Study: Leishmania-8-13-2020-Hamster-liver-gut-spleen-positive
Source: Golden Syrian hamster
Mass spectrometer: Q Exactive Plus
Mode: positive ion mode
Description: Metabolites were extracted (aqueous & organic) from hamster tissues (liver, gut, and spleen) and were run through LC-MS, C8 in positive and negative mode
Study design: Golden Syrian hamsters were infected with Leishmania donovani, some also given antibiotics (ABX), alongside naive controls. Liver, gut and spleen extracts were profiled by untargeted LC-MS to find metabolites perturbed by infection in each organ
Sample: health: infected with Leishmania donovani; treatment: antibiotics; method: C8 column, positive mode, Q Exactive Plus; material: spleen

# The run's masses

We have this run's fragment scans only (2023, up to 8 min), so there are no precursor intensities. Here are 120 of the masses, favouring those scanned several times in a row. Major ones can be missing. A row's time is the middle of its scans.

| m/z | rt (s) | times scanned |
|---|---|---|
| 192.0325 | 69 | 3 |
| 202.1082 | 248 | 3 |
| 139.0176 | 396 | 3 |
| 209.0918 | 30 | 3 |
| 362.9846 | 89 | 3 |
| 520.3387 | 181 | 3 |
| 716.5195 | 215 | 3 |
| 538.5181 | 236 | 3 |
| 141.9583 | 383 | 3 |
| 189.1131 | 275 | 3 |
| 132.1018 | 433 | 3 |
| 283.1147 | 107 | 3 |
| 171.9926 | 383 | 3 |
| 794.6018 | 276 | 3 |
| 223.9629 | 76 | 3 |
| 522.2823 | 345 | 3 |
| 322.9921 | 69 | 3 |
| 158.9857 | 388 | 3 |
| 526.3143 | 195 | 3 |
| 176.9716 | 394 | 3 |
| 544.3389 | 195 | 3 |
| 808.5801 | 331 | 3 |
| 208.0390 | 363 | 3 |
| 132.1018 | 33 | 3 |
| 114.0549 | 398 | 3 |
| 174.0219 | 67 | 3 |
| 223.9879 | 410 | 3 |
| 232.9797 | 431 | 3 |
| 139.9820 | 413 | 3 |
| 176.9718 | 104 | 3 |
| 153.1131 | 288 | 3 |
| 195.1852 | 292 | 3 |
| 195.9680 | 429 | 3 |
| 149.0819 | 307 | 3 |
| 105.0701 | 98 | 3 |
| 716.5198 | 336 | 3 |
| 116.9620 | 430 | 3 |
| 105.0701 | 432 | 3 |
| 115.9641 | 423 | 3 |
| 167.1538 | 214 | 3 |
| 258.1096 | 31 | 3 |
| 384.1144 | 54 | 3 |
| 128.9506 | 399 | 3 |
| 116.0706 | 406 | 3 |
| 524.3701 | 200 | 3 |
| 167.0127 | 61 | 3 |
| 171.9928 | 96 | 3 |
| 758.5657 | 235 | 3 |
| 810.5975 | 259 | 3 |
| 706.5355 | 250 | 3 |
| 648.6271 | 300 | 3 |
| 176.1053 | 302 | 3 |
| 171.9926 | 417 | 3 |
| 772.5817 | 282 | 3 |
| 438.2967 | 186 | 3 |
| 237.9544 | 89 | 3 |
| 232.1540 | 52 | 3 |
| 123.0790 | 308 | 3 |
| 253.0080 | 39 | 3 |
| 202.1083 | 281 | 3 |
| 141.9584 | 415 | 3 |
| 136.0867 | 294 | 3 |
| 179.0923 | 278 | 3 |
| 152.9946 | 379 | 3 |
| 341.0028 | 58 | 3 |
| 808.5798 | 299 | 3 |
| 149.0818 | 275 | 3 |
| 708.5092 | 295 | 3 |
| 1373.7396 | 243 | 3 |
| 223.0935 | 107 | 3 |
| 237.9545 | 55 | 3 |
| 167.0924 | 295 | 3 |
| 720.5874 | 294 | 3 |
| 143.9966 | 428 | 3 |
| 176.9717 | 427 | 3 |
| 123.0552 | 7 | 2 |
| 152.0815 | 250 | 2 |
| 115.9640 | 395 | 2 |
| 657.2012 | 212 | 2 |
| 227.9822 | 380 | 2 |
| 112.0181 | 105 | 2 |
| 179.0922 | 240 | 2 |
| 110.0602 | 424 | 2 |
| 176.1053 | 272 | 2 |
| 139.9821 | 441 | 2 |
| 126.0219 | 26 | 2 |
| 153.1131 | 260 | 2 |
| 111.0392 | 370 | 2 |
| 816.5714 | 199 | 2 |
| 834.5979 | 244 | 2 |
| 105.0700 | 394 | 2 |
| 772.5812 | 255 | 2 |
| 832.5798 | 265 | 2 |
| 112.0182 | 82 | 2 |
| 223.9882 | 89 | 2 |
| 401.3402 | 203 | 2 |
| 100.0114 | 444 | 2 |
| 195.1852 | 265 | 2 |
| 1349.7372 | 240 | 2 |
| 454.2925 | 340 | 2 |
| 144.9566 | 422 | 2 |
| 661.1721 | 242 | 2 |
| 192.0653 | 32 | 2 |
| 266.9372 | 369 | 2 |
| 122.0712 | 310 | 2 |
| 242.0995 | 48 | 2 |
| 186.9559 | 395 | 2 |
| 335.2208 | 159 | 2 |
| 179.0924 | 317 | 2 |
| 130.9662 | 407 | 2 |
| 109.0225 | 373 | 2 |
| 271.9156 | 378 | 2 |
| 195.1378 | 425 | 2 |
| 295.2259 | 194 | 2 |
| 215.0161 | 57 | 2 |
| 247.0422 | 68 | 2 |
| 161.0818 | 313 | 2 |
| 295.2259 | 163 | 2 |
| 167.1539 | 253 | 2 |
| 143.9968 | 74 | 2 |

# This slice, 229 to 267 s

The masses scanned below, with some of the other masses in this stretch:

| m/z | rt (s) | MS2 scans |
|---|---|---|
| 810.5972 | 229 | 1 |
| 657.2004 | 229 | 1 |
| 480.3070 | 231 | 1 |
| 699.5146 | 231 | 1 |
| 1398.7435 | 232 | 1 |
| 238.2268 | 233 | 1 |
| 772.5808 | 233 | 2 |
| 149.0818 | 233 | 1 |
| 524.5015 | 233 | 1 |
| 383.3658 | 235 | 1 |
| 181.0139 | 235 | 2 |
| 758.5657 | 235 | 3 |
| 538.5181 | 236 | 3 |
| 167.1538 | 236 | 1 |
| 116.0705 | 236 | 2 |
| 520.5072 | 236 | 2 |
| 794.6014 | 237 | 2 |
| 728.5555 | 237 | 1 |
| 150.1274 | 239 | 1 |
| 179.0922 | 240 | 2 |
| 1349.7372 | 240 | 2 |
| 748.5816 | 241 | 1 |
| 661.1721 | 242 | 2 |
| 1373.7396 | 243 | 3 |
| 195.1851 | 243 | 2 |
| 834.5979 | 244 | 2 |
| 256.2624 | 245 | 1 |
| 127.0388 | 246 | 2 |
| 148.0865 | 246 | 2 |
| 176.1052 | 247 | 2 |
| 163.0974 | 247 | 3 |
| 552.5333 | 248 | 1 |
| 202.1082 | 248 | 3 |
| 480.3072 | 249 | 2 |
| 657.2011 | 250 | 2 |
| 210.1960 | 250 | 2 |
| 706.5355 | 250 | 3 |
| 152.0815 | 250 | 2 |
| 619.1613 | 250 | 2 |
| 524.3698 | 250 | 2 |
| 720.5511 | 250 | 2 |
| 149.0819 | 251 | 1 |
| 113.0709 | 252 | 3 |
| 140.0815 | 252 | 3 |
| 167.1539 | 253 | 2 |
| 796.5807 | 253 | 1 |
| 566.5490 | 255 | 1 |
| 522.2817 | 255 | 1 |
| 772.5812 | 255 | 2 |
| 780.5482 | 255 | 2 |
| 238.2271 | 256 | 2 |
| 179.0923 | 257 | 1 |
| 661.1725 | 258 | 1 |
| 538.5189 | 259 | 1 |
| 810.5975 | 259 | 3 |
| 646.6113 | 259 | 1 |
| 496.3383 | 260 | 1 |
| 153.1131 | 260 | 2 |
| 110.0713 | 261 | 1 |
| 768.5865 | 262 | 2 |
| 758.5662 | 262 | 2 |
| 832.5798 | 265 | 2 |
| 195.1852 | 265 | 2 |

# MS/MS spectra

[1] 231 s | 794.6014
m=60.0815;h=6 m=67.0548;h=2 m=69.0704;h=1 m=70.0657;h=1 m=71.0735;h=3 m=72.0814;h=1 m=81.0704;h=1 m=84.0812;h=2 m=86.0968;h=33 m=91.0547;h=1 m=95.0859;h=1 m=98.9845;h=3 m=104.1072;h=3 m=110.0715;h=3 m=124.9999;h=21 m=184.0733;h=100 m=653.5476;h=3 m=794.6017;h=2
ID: Lipid: PC O-38:5 (C46H84NO7P, [M+H]+).
Fragment ions: 60.0815 C3H10N+ | 86.0968 C5H12N+ | 124.9999 C2H6O4P+ | 184.0733 C5H15NO4P+ | 794.6017 C46H85NO7P+ (precursor)

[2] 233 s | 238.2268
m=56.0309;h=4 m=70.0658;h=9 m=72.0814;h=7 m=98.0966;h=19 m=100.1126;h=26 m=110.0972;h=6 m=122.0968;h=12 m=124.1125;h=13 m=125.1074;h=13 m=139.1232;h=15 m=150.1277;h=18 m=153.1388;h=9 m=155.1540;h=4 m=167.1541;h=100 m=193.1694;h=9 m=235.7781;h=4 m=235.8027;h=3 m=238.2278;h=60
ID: The ion is C14H28N3+.
Fragment ions: 70.0658 C4H8N+ | 72.0814 C4H10N+ | 98.0966 C6H12N+ | 100.1126 C6H14N+ | 110.0972 C7H12N+ | 122.0968 C8H12N+ | 124.1125 C8H14N+ | 125.1074 C7H13N2+ | 139.1232 C8H15N2+ loss of C6H13N | 150.1277 C10H16N+ loss of C4H12N2 | 153.1388 C9H17N2+ loss of C5H11N | 155.1540 C9H19N2+ loss of C5H9N | 167.1541 C10H19N2+ loss of C4H9N | 238.2278 C14H28N3+ (precursor)

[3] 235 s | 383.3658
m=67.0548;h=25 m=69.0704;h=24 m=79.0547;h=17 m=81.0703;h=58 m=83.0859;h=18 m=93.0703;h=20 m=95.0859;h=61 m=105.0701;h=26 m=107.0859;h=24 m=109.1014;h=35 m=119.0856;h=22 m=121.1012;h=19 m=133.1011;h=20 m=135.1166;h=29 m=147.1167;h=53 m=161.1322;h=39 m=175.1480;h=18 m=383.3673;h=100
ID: The ion is C28H47+.
Structure candidates, most likely first: Campesterol, CC(C)C(C)CCC(C)C1CCC2C3CC=C4CC(O)CCC4(C)C3CCC12C as [M+H-H2O]+ (0.26) | 6alpha-hydroxycampestanol, CC(C)C(C)CCC(C)C1CCC2C3CC(O)C4CC(O)CCC4(C)C3CCC12C as [M+H-2H2O]+ (0.04) | none of these (0.70)
Fragment ions: 67.0548 C5H7+ | 69.0704 C5H9+ | 79.0547 C6H7+ | 81.0703 C6H9+ | 83.0859 C6H11+ | 93.0703 C7H9+ | 95.0859 C7H11+ | 105.0701 C8H9+ | 107.0859 C8H11+ | 109.1014 C8H13+ | 119.0856 C9H11+ | 121.1012 C9H13+ | 133.1011 C10H13+ | 135.1166 C10H15+ | 147.1167 C11H15+ | 161.1322 C12H17+ | 175.1480 C13H19+ | 383.3673 C28H47+ (precursor)

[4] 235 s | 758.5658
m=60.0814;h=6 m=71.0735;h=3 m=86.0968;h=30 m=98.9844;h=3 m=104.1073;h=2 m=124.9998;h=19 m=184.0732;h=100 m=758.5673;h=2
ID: Level 3: PC 34:2 | C42H80NO8P | [M+H]+. Only the total of carbons and double bonds is known.
Fragment ions: 60.0814 C3H10N+ | 86.0968 C5H12N+ | 124.9998 C2H6O4P+ | 184.0732 C5H15NO4P+ | 758.5673 C42H81NO8P+ (precursor)

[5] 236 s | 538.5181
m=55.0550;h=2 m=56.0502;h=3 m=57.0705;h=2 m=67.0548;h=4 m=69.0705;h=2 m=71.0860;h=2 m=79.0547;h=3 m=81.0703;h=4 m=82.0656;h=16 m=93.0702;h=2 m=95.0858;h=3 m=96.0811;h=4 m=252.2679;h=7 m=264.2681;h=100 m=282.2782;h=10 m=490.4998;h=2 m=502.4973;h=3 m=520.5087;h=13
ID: [M+H]+ of Cer 18:1;O2/16:0, C34H67NO3 (rule-based lipid annotation).
Fragment ions: 67.0548 C5H7+ | 82.0656 C5H8N+ | 264.2681 C18H34N+ | 520.5087 C34H66NO2+ loss of H2O

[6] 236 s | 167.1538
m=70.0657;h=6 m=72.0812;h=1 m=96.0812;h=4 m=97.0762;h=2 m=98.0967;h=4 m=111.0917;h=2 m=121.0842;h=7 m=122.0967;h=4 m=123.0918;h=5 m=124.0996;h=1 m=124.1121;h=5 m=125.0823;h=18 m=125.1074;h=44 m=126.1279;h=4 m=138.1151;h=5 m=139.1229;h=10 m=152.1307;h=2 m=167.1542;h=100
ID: The ion is C10H19N2+.
Fragment ions: 70.0657 C4H8N+ loss of C6H11N | 96.0812 C6H10N+ loss of C4H9N | 98.0967 C6H12N+ loss of C4H7N | 122.0967 C8H12N+ loss of C2H7N | 123.0918 C7H11N2+ loss of C3H8 | 124.1121 C8H14N+ loss of C2H5N | 125.1074 C7H13N2+ loss of C3H6 | 126.1279 C8H16N+ loss of C2H3N | 139.1229 C8H15N2+ loss of C2H4 | 167.1542 C10H19N2+ (precursor)

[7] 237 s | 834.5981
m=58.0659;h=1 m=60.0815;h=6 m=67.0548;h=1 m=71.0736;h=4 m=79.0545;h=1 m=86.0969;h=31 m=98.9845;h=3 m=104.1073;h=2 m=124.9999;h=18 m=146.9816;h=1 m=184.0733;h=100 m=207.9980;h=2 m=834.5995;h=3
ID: phosphatidylcholine; PC 40:6; C48H84NO8P; [M+H]+.
Fragment ions: 60.0815 C3H10N+ | 86.0969 C5H12N+ | 124.9999 C2H6O4P+ | 184.0733 C5H15NO4P+ | 834.5995 C48H85NO8P+ (precursor)

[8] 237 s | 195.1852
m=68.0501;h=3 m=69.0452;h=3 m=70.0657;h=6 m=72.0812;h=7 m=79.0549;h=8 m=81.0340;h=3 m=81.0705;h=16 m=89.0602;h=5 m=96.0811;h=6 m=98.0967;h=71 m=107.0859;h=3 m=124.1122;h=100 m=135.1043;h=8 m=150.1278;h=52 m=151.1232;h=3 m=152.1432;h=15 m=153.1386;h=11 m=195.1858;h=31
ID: The ion is C12H23N2+.
Fragment ions: 70.0657 C4H8N+ | 72.0812 C4H10N+ | 79.0549 C6H7+ | 81.0705 C6H9+ | 96.0811 C6H10N+ loss of C6H13N | 98.0967 C6H12N+ loss of C6H11N | 124.1122 C8H14N+ loss of C4H9N | 150.1278 C10H16N+ loss of C2H7N | 152.1432 C10H18N+ loss of C2H5N | 153.1386 C9H17N2+ loss of C3H6 | 195.1858 C12H23N2+ (precursor)

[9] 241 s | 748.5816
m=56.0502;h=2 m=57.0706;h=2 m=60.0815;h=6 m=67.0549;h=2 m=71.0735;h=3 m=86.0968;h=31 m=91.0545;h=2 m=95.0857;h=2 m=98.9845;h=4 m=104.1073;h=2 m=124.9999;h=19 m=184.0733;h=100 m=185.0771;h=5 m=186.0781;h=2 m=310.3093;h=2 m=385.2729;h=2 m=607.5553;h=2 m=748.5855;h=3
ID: Fragments are those of a phosphatidylcholine. Mass fits PC 33:0, C41H82NO8P, as [M+H]+. Sum composition; the individual chains are not resolved.
Fragment ions: 60.0815 C3H10N+ | 86.0968 C5H12N+ | 124.9999 C2H6O4P+ | 184.0733 C5H15NO4P+ | 748.5855 C41H83NO8P+ (precursor)

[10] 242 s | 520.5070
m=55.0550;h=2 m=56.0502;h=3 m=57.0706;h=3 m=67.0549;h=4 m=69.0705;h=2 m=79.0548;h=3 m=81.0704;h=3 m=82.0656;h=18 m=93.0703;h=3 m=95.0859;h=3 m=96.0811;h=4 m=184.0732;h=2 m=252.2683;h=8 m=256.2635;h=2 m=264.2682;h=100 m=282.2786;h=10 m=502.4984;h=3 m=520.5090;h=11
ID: Appears at about the same time as scan 5, and the two masses fit one molecule, C34H67NO3, as [M+H]+ there and [M+H-H2O]+ here. [M+H-H2O]+ of Cer 18:1;O2/16:0, C34H67NO3 (rule-based lipid annotation).
Fragment ions: 67.0549 C5H7+ | 82.0656 C5H8N+ | 252.2683 C17H34N+ | 264.2682 C18H34N+ | 282.2786 C18H36NO+ | 520.5090 C34H66NO2+ (precursor)

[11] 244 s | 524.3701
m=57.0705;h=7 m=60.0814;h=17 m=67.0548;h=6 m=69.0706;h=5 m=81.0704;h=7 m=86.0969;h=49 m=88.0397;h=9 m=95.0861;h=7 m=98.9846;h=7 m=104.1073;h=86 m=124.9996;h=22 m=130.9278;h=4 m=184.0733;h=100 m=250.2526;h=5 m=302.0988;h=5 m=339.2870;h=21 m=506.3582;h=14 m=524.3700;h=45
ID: Fragments are those of a lysophosphatidylcholine. Mass fits LPC 18:0, C26H54NO7P, as [M+H]+.
Fragment ions: 57.0705 C4H9+ | 60.0814 C3H10N+ | 67.0548 C5H7+ | 69.0706 C5H9+ | 81.0704 C6H9+ | 86.0969 C5H12N+ | 88.0397 C3H6NO2+ | 95.0861 C7H11+ | 98.9846 H4O4P+ | 104.1073 C5H14NO+ | 124.9996 C2H6O4P+ | 184.0733 C5H15NO4P+ | 250.2526 C17H32N+ | 524.3700 C26H55NO7P+ (precursor)

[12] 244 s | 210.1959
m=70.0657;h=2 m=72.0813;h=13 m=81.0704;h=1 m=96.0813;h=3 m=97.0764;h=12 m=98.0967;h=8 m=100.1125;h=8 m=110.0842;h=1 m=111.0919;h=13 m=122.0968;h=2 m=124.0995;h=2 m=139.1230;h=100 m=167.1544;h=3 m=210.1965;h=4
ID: The ion is C12H24N3+.
Fragment ions: 72.0813 C4H10N+ | 97.0764 C5H9N2+ | 98.0967 C6H12N+ | 100.1125 C6H14N+ | 111.0919 C6H11N2+ loss of C6H13N | 139.1230 C8H15N2+ loss of C4H9N | 210.1965 C12H24N3+ (precursor)

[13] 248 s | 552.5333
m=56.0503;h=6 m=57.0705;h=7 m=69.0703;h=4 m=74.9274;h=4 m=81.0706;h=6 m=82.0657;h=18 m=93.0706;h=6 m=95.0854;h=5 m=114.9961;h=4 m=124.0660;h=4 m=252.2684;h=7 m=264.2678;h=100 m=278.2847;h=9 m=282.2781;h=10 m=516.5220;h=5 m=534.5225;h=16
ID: [M+H]+ of Cer 18:1;O2/17:0, C35H69NO3 (rule-based lipid annotation).
Fragment ions: 56.0503 C3H6N+ | 57.0705 C4H9+ | 69.0703 C5H9+ | 81.0706 C6H9+ | 82.0657 C5H8N+ | 93.0706 C7H9+ | 95.0854 C7H11+ | 252.2684 C17H34N+ | 278.2847 C19H36N+

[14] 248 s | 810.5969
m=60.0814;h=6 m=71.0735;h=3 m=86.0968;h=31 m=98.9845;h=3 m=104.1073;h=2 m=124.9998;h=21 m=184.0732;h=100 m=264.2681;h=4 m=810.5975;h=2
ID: Level 3: PC 38:4 | C46H84NO8P | [M+H]+. Only the total of carbons and double bonds is known.
Fragment ions: 60.0814 C3H10N+ | 86.0968 C5H12N+ | 124.9998 C2H6O4P+ | 184.0732 C5H15NO4P+ | 810.5975 C46H85NO8P+ (precursor)

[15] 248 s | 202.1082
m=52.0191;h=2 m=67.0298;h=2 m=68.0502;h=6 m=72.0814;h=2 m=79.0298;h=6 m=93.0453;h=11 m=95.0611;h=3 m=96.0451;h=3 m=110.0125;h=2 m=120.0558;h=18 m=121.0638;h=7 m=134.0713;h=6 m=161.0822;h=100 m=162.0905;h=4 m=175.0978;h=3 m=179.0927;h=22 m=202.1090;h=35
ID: The ion is C10H12N5+.
Fragment ions: 68.0502 C4H6N+ | 79.0298 C4H3N2+ | 93.0453 C5H5N2+ | 120.0558 C6H6N3+ loss of C4H6N2 | 134.0713 C7H8N3+ loss of C3H4N2 | 161.0822 C8H9N4+ loss of C2H3N | 202.1090 C10H12N5+ (precursor)

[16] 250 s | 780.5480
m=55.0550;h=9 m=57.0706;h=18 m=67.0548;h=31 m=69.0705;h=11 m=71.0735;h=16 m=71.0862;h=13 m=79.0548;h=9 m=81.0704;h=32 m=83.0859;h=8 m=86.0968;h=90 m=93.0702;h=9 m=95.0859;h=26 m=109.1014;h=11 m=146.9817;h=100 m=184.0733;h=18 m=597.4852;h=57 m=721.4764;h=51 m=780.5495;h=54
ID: C42H80NNaO8P+; most likely C42H80NO8P as [M+Na]+. No structure assigned.
Fragment ions: 55.0550 C4H7+ | 57.0706 C4H9+ | 67.0548 C5H7+ | 69.0705 C5H9+ | 71.0862 C5H11+ | 79.0548 C6H7+ | 81.0704 C6H9+ | 83.0859 C6H11+ | 86.0968 C5H12N+ | 93.0702 C7H9+ | 95.0859 C7H11+ | 109.1014 C8H13+ | 146.9817 C2H5NaO4P+ | 721.4764 C39H71NaO8P+ loss of C3H9N | 780.5495 C42H80NNaO8P+ (precursor)

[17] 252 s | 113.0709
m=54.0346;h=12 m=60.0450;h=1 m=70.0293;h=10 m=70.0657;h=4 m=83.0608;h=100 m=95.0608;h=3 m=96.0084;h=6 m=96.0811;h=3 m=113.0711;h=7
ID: C5H9N2O+; most likely C5H8N2O as [M+H]+. No structure assigned.
Fragment ions: 54.0346 C3H4N+ loss of C2H5NO | 70.0293 C3H4NO+ loss of C2H5N | 83.0608 C4H7N2+ loss of CH2O | 113.0711 C5H9N2O+ (precursor)

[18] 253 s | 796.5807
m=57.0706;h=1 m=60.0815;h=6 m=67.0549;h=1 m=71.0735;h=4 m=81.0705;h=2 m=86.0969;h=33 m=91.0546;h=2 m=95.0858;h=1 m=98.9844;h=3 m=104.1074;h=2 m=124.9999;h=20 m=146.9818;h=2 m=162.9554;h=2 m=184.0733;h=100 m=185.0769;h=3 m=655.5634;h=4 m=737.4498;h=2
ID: The ion is C45H83NO8P+.
Fragment ions: 60.0815 C3H10N+ | 86.0969 C5H12N+ | 124.9999 C2H6O4P+ | 184.0733 C5H15NO4P+

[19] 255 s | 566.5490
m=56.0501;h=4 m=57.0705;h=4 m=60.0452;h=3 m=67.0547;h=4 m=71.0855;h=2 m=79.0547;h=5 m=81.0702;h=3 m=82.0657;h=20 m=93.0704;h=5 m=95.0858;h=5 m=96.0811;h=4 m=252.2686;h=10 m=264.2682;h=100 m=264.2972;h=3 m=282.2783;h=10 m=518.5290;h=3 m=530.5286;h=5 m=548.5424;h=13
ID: [M+H]+ of Cer 18:1;O2/18:0, C36H71NO3 (rule-based lipid annotation).
Fragment ions: 56.0501 C3H6N+ | 79.0547 C6H7+ | 82.0657 C5H8N+ | 93.0704 C7H9+ | 95.0858 C7H11+ | 252.2686 C17H34N+ | 264.2682 C18H34N+ | 530.5286 C36H68NO+ loss of 2 H2O | 548.5424 C36H70NO2+ loss of H2O

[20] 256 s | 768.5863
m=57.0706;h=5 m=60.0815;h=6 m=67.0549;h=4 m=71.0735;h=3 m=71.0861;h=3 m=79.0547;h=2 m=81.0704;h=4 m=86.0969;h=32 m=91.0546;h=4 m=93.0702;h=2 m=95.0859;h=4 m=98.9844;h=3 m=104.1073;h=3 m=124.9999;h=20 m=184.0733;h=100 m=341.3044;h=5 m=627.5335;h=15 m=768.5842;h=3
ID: Level 3: PC O-36:4 | C44H82NO7P | [M+H]+.
Fragment ions: 57.0706 C4H9+ | 60.0815 C3H10N+ | 67.0549 C5H7+ | 86.0969 C5H12N+ | 91.0546 C7H7+ | 124.9999 C2H6O4P+ | 184.0733 C5H15NO4P+ | 341.3044 C21H41O3+ | 627.5335 C41H71O4+ | 768.5842 C44H83NO7P+ (precursor)

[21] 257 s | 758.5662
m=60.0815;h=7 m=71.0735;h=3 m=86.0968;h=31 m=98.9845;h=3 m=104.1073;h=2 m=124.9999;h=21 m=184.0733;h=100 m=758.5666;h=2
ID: PC 34:2, C42H80NO8P, [M+H]+; phosphatidylcholine by its class-specific fragments.
Fragment ions: 60.0815 C3H10N+ | 86.0968 C5H12N+ | 124.9999 C2H6O4P+ | 184.0733 C5H15NO4P+ | 758.5666 C42H81NO8P+ (precursor)

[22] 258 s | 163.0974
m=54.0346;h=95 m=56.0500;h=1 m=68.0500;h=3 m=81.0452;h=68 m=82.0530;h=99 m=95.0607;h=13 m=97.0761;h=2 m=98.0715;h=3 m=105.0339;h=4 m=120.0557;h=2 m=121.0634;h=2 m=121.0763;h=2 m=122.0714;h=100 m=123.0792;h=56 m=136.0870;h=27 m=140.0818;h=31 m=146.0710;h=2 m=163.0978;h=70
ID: The ion is C8H11N4+.
Fragment ions: 54.0346 C3H4N+ | 81.0452 C4H5N2+ loss of C4H6N2 | 95.0607 C5H7N2+ loss of C3H4N2 | 122.0714 C6H8N3+ loss of C2H3N | 123.0792 C6H9N3+• | 136.0870 C7H10N3+ loss of HCN | 163.0978 C8H11N4+ (precursor)

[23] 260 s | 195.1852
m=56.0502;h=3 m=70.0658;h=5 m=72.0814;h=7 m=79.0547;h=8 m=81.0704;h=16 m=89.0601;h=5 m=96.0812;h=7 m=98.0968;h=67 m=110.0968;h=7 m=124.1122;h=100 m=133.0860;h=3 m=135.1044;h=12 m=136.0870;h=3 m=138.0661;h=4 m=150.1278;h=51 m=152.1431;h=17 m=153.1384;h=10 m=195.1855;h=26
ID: The ion is C12H23N2+.
Fragment ions: 70.0658 C4H8N+ | 72.0814 C4H10N+ | 79.0547 C6H7+ | 81.0704 C6H9+ | 96.0812 C6H10N+ loss of C6H13N | 98.0968 C6H12N+ loss of C6H11N | 110.0968 C7H12N+ loss of C5H11N | 124.1122 C8H14N+ loss of C4H9N | 135.1044 C9H13N+• | 150.1278 C10H16N+ loss of C2H7N | 152.1431 C10H18N+ loss of C2H5N | 153.1384 C9H17N2+ loss of C3H6 | 195.1855 C12H23N2+ (precursor)

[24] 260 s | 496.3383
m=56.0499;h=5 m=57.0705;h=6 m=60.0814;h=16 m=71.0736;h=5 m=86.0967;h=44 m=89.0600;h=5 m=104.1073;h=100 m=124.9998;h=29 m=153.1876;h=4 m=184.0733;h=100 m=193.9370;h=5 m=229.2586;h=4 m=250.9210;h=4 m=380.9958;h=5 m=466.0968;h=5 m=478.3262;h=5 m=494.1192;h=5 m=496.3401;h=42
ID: LPC 16:0, C24H50NO7P, [M+H]+; lysophosphatidylcholine by its class-specific fragments.
Fragment ions: 56.0499 C3H6N+ | 57.0705 C4H9+ | 60.0814 C3H10N+ | 86.0967 C5H12N+ | 104.1073 C5H14NO+ | 124.9998 C2H6O4P+ | 184.0733 C5H15NO4P+ | 496.3401 C24H51NO7P+ (precursor)

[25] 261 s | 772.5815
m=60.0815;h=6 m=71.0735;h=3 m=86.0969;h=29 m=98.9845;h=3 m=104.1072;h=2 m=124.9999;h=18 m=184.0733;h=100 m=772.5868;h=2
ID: The ion is C43H83NO8P+. Likely class: Glycerophospholipids.
Fragment ions: 60.0815 C3H10N+ | 86.0969 C5H12N+ | 124.9999 C2H6O4P+ | 184.0733 C5H15NO4P+ | 772.5868 C43H83NO8P+ (precursor)

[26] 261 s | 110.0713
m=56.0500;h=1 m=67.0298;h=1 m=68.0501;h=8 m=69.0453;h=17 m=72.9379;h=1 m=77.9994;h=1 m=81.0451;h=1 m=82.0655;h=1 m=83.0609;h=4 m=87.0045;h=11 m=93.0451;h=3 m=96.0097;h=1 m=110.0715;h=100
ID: The ion is C5H8N3+.
Fragment ions: 56.0500 C3H6N+ loss of C2H2N2 | 68.0501 C4H6N+ loss of CH2N2 | 69.0453 C3H5N2+ loss of C2H3N | 81.0451 C4H5N2+ loss of CH3N | 83.0609 C4H7N2+ loss of HCN | 93.0451 C5H5N2+ loss of NH3 | 110.0715 C5H8N3+ (precursor)

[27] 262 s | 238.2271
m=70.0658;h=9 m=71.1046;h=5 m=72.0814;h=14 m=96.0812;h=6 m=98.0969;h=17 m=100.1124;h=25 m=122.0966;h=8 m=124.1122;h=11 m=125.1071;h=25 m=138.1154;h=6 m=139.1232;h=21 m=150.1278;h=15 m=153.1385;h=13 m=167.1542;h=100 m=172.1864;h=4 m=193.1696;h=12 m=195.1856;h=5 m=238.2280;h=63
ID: The ion is C14H28N3+.
Fragment ions: 70.0658 C4H8N+ | 72.0814 C4H10N+ | 96.0812 C6H10N+ | 98.0969 C6H12N+ | 100.1124 C6H14N+ | 122.0966 C8H12N+ | 124.1122 C8H14N+ | 125.1071 C7H13N2+ | 139.1232 C8H15N2+ loss of C6H13N | 150.1278 C10H16N+ loss of C4H12N2 | 153.1385 C9H17N2+ loss of C5H11N | 167.1542 C10H19N2+ loss of C4H9N | 193.1696 C12H21N2+ loss of C2H7N | 195.1856 C12H23N2+ loss of C2H5N | 238.2280 C14H28N3+ (precursor)

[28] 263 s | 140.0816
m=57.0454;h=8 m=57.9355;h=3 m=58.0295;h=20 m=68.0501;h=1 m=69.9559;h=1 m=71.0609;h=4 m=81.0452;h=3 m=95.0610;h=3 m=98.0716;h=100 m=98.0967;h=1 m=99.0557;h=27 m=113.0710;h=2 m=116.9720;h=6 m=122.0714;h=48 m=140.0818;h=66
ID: C6H10N3O+; most likely C6H9N3O as [M+H]+. No structure assigned.
Structure candidates for C6H9N3O [M+H]+, most likely first: N-(1-methylpyrazol-4-yl)acetamide, CC(=O)Nc1cnn(C)c1 (0.07) | N-(2-methyl-1H-imidazol-5-yl)acetamide, CC(=O)Nc1cnc(C)[nH]1 (0.06) | none of these (0.87)
Fragment ions: 57.0454 C2H5N2+ loss of C4H5NO | 58.0295 C2H4NO+ loss of C4H6N2 | 98.0716 C4H8N3+ loss of C2H2O | 99.0557 C4H7N2O+ loss of C2H3N | 122.0714 C6H8N3+ loss of H2O | 140.0818 C6H10N3O+ (precursor)

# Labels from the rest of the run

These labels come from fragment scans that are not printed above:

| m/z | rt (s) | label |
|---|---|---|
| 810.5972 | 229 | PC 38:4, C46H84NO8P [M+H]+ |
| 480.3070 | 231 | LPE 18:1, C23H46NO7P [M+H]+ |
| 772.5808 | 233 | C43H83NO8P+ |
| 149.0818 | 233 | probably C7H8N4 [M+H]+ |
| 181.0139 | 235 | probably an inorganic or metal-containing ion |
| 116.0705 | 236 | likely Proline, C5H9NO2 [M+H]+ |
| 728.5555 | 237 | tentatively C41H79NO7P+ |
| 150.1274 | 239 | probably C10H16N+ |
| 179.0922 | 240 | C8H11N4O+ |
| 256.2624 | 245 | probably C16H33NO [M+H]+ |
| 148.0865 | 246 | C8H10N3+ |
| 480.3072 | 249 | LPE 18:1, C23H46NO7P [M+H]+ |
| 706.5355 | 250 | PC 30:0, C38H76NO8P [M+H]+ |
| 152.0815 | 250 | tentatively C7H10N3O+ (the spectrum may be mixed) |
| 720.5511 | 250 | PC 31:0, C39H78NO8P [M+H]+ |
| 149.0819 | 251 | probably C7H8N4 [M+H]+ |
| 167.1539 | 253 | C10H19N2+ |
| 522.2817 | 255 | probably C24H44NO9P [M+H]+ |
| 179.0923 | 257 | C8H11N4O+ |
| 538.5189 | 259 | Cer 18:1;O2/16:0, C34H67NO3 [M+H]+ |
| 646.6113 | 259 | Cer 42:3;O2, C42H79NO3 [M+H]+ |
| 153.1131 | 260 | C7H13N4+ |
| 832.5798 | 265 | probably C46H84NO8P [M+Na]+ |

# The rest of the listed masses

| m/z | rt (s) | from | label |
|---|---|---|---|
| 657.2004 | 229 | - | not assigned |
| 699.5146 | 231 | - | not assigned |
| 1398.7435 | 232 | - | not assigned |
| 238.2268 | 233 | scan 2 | C14H28N3+ |
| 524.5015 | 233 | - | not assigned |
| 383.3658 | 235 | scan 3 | C28H47+ |
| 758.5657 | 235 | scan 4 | PC 34:2, C42H80NO8P [M+H]+ |
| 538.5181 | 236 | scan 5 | Cer 18:1;O2/16:0, C34H67NO3 [M+H]+ |
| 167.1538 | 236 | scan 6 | C10H19N2+ |
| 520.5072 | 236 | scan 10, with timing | probably [M+H-H2O]+ of the molecule that gives 538.5181 (Cer 18:1;O2/16:0) |
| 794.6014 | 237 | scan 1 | PC O-38:5, C46H84NO7P [M+H]+ |
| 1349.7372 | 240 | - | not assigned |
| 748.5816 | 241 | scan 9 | PC 33:0, C41H82NO8P [M+H]+ |
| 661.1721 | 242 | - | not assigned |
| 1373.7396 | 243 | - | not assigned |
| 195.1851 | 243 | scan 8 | C12H23N2+ |
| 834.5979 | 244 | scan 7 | PC 40:6, C48H84NO8P [M+H]+ |
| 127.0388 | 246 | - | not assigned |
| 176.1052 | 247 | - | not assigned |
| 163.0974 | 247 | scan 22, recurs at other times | C8H11N4+ (perhaps background, or a peak's tail) |
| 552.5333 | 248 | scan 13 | Cer 18:1;O2/17:0, C35H69NO3 [M+H]+ |
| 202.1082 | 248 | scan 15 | C10H12N5+ |
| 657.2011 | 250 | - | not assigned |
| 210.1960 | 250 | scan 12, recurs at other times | C12H24N3+ (perhaps background, or a peak's tail) |
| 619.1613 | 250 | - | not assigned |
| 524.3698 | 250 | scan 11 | LPC 18:0, C26H54NO7P [M+H]+ |
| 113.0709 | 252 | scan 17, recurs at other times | probably C5H8N2O [M+H]+ (perhaps background, or a peak's tail) |
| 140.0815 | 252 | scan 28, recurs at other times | probably C6H9N3O [M+H]+ (perhaps background, or a peak's tail) |
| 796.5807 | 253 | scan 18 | C45H83NO8P+ |
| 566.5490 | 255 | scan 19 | Cer 18:1;O2/18:0, C36H71NO3 [M+H]+ |
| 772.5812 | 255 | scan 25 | C43H83NO8P+ |
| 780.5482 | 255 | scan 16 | probably C42H80NO8P [M+Na]+ |
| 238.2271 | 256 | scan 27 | C14H28N3+ |
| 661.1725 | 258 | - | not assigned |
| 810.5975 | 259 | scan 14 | PC 38:4, C46H84NO8P [M+H]+ |
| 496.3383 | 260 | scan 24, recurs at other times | LPC 16:0, C24H50NO7P [M+H]+ (perhaps background, or a peak's tail) |
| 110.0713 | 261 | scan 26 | C5H8N3+ |
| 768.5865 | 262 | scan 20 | PC O-36:4, C44H82NO7P [M+H]+ |
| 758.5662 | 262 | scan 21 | PC 34:2, C42H80NO8P [M+H]+ |
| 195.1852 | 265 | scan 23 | C12H23N2+ |

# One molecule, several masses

- At 236 s, 2 masses probably come from one molecule, Cer 18:1;O2/16:0 (C34H67NO3): 538.5181 [M+H]+ and 520.5072 [M+H-H2O]+.